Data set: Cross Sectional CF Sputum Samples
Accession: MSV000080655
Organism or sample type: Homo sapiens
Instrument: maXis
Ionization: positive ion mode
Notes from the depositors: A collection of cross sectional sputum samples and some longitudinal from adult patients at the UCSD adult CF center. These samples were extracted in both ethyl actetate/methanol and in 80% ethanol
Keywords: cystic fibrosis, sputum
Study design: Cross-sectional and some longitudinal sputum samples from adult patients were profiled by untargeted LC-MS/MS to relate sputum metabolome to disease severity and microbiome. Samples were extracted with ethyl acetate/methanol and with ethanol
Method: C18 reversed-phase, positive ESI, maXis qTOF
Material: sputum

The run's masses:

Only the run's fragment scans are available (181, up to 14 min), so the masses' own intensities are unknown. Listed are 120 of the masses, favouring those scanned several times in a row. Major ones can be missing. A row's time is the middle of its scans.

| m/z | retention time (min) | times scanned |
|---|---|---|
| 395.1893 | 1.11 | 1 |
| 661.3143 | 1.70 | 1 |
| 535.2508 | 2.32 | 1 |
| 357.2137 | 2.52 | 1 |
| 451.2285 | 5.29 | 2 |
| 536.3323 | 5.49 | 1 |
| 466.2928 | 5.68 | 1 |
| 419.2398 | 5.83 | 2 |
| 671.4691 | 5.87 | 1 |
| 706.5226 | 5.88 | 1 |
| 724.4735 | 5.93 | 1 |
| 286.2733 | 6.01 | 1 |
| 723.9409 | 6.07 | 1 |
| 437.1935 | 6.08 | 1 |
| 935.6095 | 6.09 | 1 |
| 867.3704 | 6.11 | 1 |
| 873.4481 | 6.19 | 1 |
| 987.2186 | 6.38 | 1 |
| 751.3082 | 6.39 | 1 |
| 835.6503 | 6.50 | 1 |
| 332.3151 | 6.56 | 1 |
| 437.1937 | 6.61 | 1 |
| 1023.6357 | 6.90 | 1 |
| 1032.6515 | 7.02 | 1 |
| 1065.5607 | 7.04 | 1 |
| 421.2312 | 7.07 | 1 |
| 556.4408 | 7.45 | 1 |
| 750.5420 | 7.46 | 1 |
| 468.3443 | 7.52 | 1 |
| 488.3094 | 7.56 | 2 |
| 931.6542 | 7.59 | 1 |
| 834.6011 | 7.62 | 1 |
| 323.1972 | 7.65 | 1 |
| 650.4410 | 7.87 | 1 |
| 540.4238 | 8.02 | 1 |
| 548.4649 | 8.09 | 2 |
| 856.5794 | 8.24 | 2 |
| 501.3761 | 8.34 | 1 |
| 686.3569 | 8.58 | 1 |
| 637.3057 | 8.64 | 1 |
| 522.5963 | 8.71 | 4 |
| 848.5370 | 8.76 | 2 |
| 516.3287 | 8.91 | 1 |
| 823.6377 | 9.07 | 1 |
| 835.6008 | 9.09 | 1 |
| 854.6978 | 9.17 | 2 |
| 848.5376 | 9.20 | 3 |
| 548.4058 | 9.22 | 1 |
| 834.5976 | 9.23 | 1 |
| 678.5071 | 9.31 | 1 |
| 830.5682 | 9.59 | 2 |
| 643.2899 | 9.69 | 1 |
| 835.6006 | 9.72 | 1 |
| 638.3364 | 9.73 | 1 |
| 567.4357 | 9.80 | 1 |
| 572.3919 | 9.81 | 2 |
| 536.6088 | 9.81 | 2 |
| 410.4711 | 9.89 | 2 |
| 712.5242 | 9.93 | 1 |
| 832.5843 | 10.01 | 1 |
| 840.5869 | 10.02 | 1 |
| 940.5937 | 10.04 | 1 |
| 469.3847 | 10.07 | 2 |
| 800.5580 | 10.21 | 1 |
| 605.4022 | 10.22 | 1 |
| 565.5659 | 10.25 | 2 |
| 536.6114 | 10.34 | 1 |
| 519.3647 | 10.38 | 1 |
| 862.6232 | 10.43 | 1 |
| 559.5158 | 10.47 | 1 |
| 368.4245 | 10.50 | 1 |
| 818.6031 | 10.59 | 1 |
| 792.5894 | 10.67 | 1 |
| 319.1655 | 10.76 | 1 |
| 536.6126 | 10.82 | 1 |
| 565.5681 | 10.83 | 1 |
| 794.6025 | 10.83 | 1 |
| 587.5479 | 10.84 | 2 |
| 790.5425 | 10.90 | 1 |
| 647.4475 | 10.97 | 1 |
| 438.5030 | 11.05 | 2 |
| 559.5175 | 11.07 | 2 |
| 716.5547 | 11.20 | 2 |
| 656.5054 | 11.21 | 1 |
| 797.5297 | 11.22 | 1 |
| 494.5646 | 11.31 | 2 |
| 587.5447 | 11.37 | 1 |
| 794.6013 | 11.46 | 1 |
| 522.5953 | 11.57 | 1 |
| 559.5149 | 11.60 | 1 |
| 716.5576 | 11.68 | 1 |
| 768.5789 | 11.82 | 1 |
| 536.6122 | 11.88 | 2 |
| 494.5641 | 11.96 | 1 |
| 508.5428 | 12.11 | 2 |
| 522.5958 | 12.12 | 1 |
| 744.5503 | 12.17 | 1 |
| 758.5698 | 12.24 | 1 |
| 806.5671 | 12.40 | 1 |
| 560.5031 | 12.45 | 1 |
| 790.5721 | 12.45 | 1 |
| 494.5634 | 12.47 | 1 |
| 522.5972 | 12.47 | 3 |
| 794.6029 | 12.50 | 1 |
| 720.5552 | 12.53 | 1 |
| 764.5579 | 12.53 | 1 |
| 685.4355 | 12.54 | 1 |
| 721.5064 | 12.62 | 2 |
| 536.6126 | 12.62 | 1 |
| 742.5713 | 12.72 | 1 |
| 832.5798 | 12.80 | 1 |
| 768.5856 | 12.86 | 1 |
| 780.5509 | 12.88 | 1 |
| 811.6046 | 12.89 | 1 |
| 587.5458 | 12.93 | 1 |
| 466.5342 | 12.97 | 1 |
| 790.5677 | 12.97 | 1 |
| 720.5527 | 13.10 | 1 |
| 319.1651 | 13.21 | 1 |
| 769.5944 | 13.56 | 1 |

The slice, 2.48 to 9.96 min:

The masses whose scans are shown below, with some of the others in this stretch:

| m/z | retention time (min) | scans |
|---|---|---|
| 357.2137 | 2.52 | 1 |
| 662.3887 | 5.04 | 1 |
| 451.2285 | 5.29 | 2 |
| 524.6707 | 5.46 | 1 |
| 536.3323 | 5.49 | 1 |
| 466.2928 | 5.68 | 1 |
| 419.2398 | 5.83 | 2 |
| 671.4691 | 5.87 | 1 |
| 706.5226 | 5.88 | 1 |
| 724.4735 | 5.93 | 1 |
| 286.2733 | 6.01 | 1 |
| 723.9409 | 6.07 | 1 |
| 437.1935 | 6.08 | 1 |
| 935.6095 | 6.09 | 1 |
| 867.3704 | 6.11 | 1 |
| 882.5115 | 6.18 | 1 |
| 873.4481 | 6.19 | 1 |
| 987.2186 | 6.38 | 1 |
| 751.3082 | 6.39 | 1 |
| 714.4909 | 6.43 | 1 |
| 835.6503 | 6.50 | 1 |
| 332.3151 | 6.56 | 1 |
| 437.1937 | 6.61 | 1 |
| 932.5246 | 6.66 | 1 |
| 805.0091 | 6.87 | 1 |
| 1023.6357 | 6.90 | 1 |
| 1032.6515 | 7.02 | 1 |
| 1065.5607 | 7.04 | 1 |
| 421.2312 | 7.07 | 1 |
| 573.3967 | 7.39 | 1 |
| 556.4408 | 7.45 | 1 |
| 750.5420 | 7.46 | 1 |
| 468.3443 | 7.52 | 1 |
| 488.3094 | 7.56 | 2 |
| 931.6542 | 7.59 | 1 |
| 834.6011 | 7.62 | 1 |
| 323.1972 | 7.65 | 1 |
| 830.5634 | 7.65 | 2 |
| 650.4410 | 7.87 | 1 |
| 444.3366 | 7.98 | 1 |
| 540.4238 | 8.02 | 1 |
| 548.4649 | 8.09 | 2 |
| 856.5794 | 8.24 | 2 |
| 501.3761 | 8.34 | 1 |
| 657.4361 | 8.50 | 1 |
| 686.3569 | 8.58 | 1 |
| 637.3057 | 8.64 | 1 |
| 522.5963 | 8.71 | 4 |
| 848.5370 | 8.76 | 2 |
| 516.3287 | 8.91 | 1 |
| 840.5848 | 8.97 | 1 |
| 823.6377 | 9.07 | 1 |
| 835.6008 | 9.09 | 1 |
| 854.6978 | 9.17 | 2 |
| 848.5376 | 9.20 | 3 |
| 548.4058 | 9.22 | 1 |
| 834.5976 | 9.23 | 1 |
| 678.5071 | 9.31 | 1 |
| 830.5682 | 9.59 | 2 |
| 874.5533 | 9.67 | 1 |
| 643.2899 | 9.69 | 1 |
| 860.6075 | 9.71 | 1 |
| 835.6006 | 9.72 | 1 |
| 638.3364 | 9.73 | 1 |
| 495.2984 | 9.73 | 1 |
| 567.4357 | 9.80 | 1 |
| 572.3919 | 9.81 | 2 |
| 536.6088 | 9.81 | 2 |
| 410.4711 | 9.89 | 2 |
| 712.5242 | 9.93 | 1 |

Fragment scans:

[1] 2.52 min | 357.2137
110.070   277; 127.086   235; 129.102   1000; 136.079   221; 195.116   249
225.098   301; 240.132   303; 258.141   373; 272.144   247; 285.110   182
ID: Best ion formula, uncertain: C16H29N4O5+. The call may need more than this one scan.

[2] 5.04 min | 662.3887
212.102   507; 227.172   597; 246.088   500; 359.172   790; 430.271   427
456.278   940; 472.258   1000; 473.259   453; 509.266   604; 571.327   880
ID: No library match. No formula scored well. Mass differences fit C3H9NO2 to 571.327.

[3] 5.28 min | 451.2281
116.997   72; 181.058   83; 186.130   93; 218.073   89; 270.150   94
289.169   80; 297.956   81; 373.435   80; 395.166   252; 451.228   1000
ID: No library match. No formula scored well. Mass differences fit C4H8 to 395.166.

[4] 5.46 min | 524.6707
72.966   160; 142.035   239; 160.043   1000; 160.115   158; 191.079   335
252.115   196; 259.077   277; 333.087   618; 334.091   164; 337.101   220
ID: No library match. No formula scored well.

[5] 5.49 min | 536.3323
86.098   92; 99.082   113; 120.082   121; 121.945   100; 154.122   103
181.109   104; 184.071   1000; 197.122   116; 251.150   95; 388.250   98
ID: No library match. No formula scored well. By mass alone: 120.082 C8H10N+.

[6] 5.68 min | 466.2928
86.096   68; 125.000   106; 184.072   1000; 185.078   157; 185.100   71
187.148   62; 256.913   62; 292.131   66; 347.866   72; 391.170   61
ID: Level 3: LPC 14:1 | C22H44NO7P | [M+H]+.
Peak formulas, by exact mass:
  292.131: C12H23NO5P+
  187.148: C14H19+
  125.000: C2H6O4P+
  86.096: C5H12N+

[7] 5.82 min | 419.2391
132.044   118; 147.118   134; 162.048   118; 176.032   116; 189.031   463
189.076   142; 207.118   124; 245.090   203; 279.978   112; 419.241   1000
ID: Best ion formula, uncertain: C22H36NaO6+. Another ion of the same compound would help confirm this.

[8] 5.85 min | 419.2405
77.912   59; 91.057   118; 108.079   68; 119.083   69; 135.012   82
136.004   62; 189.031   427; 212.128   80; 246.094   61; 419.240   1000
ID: Best ion formula, uncertain: C22H36NaO6+. Another ion of the same compound would help confirm this.

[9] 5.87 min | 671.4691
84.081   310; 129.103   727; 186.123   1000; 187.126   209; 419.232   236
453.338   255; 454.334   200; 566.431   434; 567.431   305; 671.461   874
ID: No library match. No formula scored well. By mass alone: 129.103 C6H13N2O+, 84.081 C5H10N+.

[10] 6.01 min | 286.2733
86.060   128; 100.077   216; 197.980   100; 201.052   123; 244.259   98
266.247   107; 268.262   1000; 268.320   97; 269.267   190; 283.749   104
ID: C17H36NO2+; most likely C17H35NO2 as [M+H]+. No structure assigned.
Peak formulas, by exact mass:
  268.262: C17H34NO+ (H2O lost)
  86.060: C4H8NO+

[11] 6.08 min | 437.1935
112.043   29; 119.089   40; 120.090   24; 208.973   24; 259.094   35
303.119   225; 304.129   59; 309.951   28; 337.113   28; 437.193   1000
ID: Best ion formula, uncertain: C24H30NaO6+. A better scan would help confirm this.
Peak formulas, by exact mass:
  437.193: C24H30NaO6+ (precursor)
  303.119: C15H20NaO5+
  259.094: C13H16NaO4+
Candidates for C24H30O6 [M+Na]+, with the chance of each:
  Eplerenone, COC(=O)C1CC2=CC(=O)CCC2(C)C23OC2CC2(C)C(CCC24CCC(=O)O4)C13 (23%)
  CCc1ccc(C2OC3COC(c4ccc(CC)cc4)OC3C(C(O)CO)O2)cc1 (5%)
  Dimethyldibenzylidene sorbitol, Cc1ccc(C2OC3COC(c4ccc(C)c(C)c4)OC3C(C(O)CO)O2)cc1C (3%)
  none of these (69%)

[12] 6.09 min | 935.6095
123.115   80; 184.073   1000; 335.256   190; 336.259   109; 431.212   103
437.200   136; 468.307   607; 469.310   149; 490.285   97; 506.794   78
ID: Best ion formula, uncertain: C44H93N2O14P2+. Another ion of the same compound would help confirm this.
Peak formulas, by exact mass:
  468.307: C22H47NO7P+

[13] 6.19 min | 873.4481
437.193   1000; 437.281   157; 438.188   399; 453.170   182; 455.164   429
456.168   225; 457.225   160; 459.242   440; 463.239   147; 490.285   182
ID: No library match. No formula scored well.

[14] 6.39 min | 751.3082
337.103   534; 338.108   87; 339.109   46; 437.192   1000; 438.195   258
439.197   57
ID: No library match. Tentative formulas, best first: C40H51N2O8S2+, score 0.21.

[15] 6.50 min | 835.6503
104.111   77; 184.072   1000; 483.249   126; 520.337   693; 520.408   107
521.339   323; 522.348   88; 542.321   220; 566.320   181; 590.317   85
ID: Tentatively the lipid PS O-39:1 (C45H88NO9P, [M+NH4]+).
Peak formulas, by exact mass:
  520.337: C26H51NO7P+
  483.249: C20H40N2O9P+

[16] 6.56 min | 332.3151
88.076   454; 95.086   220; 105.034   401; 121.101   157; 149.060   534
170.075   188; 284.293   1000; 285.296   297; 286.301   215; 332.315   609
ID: Best ion formula, uncertain: C19H42NO3+.

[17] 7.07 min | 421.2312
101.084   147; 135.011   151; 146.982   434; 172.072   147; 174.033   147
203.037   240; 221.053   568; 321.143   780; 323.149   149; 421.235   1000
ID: Tentatively Tri(butoxyethyl)phosphate, CCCCOCCOP(=O)(OCCOCCCC)OCCOCCCC (C18H39O7P, [M+Na]+).

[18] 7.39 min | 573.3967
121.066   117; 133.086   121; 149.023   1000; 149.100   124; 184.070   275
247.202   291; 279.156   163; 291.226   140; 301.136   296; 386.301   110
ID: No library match. No formula scored well. By mass alone: 121.066 C8H9O+.

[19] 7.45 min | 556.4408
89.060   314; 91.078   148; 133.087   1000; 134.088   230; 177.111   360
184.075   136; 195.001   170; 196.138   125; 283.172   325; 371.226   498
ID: C28H62NO9+; most likely C28H58O9 as [M+NH4]+. No structure assigned. Class: Organooxygen compounds.
Peak formulas, by exact mass:
  371.226: C16H35O9+
  177.111: C8H17O4+
  133.087: C6H13O3+
  89.060: C4H9O2+
Candidates for C28H58O9 [M+NH4]+, with the chance of each:
  Octaethylene glycol monododecyl ether, CCCCCCCCCCCCOCCOCCOCCOCCOCCOCCOCCOCCO (50%)
  CCCCCCOCCOCCOCCOCCOCCOCCOCCOCCOCCCCCC (4%)
  none of these (46%)

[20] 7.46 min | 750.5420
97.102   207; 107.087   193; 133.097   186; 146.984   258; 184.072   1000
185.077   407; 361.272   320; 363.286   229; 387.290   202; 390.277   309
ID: Best ion formula, uncertain: C43H77NO7P+. Class: Glycerophospholipids.
Peak formulas, by exact mass:
  387.290: C25H39O3+
  361.272: C23H37O3+
  146.984: C4H4O4P+
  97.102: C7H13+

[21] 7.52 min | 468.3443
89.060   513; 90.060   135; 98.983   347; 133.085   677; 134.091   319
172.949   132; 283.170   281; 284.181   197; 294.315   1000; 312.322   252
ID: Best ion formula, uncertain: C23H51NO6P+.
Peak formulas, by exact mass:
  294.315: C20H40N+
  98.983: H4O4P+

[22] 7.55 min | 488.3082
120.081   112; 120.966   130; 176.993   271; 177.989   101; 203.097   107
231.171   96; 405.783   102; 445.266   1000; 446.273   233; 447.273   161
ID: Tentatively the lipid LPE O-18:1 (C23H48NO6P, [M+Na]+).
Peak formulas, by exact mass:
  445.266: C21H43NaO6P+ (C2H5N lost)
  176.993: C3H7NaO5P+
  120.081: C8H10N+

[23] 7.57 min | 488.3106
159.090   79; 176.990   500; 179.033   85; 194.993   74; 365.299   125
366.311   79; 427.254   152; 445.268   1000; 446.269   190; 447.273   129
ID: Tentatively the lipid LPE O-18:1 (C23H48NO6P, [M+Na]+).
Peak formulas, by exact mass:
  445.268: C21H43NaO6P+ (C2H5N lost)
  366.311: C19H45NO3P+

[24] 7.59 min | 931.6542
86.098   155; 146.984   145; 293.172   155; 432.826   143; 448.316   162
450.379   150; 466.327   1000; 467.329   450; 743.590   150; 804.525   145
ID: Appears at about the same time as scan 22, and the two masses fit one molecule, C23H48NO6P, as [M+Na]+ there and [2M+H]+ here. From this scan alone: Best ion formula, uncertain: C53H92N2O9P+.
Peak formulas, by exact mass:
  804.525: C46H77O9P+•
  466.327: C23H49NO6P+
  450.379: C24H52NO6+
  448.316: C23H47NO5P+
  293.172: C12H25N2O6+
  146.984: C4H4O4P+

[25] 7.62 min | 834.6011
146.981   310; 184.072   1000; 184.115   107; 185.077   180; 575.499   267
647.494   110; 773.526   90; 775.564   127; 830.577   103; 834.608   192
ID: Probably PC 40:6, C48H84NO8P, as [M+H]+.
Peak formulas, by exact mass:
  834.608: C48H85NO8P+ (precursor)
  775.564: C46H80O7P+ (C2H5NO lost)
  575.499: C37H67O4+

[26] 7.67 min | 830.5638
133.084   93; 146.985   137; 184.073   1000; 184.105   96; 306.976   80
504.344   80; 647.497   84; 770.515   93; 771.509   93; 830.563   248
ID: Tentatively the lipid PC 40:8 (C48H80NO8P, [M+H]+).
Peak formulas, by exact mass:
  830.563: C48H81NO8P+ (precursor)
  770.515: C45H73NO7P+ (C3H8O lost)
  146.985: C4H4O4P+

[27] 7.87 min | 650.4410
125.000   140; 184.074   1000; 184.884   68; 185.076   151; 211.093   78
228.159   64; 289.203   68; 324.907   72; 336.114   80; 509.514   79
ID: Probably PC 25:1;O, C33H64NO9P, as [M+H]+.
Peak formulas, by exact mass:
  228.159: C12H22NO3+
  125.000: C2H6O4P+

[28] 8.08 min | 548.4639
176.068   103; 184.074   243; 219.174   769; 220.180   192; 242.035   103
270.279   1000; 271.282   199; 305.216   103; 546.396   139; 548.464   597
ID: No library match. No formula scored well.

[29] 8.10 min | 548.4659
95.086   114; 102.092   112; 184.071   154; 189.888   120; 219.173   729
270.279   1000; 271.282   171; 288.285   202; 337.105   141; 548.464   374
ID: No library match. No formula scored well. By mass alone: 102.092 C5H12NO+, 95.086 C7H11+.

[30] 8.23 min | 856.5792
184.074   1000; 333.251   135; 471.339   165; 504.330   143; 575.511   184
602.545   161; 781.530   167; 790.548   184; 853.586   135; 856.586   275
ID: Best ion formula, uncertain: C48H84NNaO8P+. Another ion of the same compound would help confirm this.

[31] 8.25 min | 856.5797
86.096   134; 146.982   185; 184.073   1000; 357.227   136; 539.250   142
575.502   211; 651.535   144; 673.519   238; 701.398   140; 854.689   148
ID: Best ion formula, uncertain: C48H84NNaO8P+. Another ion of the same compound would help confirm this.
Peak formulas, by exact mass:
  701.398: C37H61NNaO8P+•
  146.982: C2H5NaO4P+
  86.096: C5H12N+

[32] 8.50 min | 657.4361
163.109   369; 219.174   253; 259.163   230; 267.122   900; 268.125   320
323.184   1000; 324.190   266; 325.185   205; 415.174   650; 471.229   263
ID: Tentatively CC(C)(C)c1cc(CCC(=O)OCC(CO)(CO)COC(=O)CCc2cc(C(C)(C)C)c(O)c(C(C)(C)C)c2)cc(C(C)(C)C)c1O (C39H60O8, [M+H]+). Class: Benzene and substituted derivatives.
Peak formulas, by exact mass:
  415.174: C23H27O7+
  325.185: C14H29O8+
  323.184: C18H27O5+
  267.122: C14H19O5+
  219.174: C15H23O+
Candidates for C39H60O8 [M+H]+, with the chance of each:
  CC(C)(C)c1cc(CCC(=O)OCC(CO)(CO)COC(=O)CCc2cc(C(C)(C)C)c(O)c(C(C)(C)C)c2)cc(C(C)(C)C)c1O (61%)
  CC(C)(C)c1cc(CCC(=O)OCC(C)(COC(=O)CCc2cc(C(C)(C)C)c(O)c(C(C)(C)C)c2)C(O)O)cc(C(C)(C)C)c1O (7%)
  none of these (32%)

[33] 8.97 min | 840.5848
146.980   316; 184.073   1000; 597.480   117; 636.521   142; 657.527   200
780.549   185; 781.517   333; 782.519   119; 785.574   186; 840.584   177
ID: Best ion formula, uncertain: C48H84NNaO7P+. Another ion of the same compound would help confirm this.
Peak formulas, by exact mass:
  840.584: C48H84NNaO7P+ (precursor)
  781.517: C45H75NaO7P+ (C3H9N lost)
  657.527: C45H69O3+

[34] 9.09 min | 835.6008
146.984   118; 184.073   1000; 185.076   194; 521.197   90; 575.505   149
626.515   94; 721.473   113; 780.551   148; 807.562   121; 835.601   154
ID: Tentatively the lipid PC 40:6 (C48H84NO8P, [M+H]+). The selected precursor is its M+1 isotope peak.

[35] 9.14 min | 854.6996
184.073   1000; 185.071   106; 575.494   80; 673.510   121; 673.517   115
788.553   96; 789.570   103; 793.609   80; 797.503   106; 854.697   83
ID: Probably PC O-42:3, C50H96NO7P, as [M+H]+.
Peak formulas, by exact mass:
  854.697: C50H97NO7P+ (precursor)
  673.517: C38H74O7P+

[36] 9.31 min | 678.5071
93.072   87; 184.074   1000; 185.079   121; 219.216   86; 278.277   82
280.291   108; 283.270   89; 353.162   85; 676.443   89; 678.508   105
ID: [M+H]+ of PC 28:0, C36H72NO8P (rule-based lipid annotation).

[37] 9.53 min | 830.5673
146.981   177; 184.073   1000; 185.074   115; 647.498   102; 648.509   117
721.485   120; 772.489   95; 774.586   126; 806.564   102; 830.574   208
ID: Best ion formula, uncertain: C48H81NO8P+.
Peak formulas, by exact mass:
  830.574: C48H81NO8P+ (precursor)
  772.489: C44H71NO8P+ (C4H10 lost)

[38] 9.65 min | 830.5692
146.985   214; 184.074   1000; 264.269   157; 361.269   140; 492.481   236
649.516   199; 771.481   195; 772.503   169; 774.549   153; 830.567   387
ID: Best ion formula, uncertain: C48H81NO8P+. Class: Glycerophospholipids.
Peak formulas, by exact mass:
  830.567: C48H81NO8P+ (precursor)
  772.503: C45H73O8P+•
  264.269: C18H34N+
  146.985: C4H4O4P+

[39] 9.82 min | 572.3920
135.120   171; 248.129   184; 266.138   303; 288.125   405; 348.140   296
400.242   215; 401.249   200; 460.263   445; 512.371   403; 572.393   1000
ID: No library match. No formula scored well. Mass differences fit C2H4O2 to 512.371.

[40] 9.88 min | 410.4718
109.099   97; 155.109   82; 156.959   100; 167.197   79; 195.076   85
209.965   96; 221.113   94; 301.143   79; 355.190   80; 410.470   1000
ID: Best ion formula, uncertain: C28H60N+.

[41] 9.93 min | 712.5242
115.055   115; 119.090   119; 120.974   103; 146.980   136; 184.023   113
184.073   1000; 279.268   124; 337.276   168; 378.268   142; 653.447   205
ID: Tentatively the lipid LPC 32:4 (C40H74NO7P, [M+H]+).
Peak formulas, by exact mass:
  279.268: C19H35O+
  115.055: C9H7+

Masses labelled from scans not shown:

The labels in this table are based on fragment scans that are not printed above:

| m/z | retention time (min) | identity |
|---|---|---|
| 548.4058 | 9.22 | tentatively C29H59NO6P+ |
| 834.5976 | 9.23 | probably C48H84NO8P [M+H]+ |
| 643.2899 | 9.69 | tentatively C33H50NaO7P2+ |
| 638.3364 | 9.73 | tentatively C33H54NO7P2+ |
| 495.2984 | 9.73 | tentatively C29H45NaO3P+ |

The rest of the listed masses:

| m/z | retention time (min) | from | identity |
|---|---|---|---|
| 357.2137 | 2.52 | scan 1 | tentatively C16H29N4O5+ |
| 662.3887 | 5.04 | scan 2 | not assigned |
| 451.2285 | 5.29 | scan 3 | not assigned |
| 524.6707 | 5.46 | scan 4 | not assigned |
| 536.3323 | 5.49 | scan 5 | not assigned |
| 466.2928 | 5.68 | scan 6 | LPC 14:1, C22H44NO7P [M+H]+ |
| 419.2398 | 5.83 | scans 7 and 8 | tentatively C22H36NaO6+ |
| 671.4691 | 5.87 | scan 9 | not assigned |
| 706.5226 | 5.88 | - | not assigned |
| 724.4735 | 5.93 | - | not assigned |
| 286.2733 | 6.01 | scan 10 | probably C17H35NO2 [M+H]+ |
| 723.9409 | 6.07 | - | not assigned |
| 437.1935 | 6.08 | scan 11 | tentatively C24H30NaO6+ |
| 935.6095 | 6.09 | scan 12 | tentatively C44H93N2O14P2+ |
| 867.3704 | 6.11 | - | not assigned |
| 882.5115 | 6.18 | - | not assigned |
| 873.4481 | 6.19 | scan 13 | not assigned |
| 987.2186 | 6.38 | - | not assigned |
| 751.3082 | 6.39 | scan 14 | not assigned |
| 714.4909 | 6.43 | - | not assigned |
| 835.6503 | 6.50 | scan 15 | tentatively PS O-39:1, C45H88NO9P [M+NH4]+ |
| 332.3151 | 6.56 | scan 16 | tentatively C19H42NO3+ |
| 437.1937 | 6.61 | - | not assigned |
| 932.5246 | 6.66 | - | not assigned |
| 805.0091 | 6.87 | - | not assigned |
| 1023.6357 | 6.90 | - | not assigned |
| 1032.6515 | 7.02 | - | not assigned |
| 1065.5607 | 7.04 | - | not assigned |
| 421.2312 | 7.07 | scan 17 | tentatively Tri(butoxyethyl)phosphate, C18H39O7P [M+Na]+, usually a lab contaminant |
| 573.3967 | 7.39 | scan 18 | not assigned |
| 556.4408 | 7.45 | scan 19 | probably C28H58O9 [M+NH4]+ |
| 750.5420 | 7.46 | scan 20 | tentatively C43H77NO7P+ |
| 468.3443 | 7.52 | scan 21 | tentatively C23H51NO6P+ |
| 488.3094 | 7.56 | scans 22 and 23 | tentatively LPE O-18:1, C23H48NO6P [M+Na]+ |
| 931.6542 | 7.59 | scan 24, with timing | tentatively C53H92N2O9P+, though it may just be [2M+H]+ of the molecule that gives 488.3094 (tentatively LPE O-18:1) |
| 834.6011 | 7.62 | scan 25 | likely PC 40:6, C48H84NO8P [M+H]+ |
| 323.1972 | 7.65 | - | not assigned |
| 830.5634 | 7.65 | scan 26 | tentatively PC 40:8, C48H80NO8P [M+H]+ |
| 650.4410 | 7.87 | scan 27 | likely PC 25:1;O, C33H64NO9P [M+H]+ |
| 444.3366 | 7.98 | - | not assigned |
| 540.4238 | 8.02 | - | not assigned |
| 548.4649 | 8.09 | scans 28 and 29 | not assigned |
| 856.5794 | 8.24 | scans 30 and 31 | tentatively C48H84NNaO8P+ |
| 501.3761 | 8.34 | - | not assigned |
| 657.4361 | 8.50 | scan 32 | tentatively CC(C)(C)c1cc(CCC(=O)OCC(CO)(CO)COC(=O)CCc2cc(C(C)(C)C)c(O)c(C(C)(C)C)c2)cc(C(C)(C)C)c1O, C39H60O8 [M+H]+, usually a lab contaminant |
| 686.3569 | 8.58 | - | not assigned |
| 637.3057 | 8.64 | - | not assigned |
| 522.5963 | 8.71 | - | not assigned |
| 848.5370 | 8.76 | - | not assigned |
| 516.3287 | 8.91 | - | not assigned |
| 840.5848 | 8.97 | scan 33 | tentatively C48H84NNaO7P+ |
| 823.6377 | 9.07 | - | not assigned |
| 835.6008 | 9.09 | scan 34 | perhaps an isotope peak of C48H85NO8P+ |
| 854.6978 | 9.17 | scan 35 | likely PC O-42:3, C50H96NO7P [M+H]+ |
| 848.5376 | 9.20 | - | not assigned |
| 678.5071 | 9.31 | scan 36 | PC 28:0, C36H72NO8P [M+H]+ |
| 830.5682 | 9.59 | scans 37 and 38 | tentatively C48H81NO8P+ |
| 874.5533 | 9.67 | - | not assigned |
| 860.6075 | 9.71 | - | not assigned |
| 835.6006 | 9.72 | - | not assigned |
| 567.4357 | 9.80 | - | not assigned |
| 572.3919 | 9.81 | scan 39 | not assigned |
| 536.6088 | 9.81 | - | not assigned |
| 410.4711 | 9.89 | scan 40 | tentatively C28H60N+ |
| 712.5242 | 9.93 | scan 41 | tentatively LPC 32:4, C40H74NO7P [M+H]+ |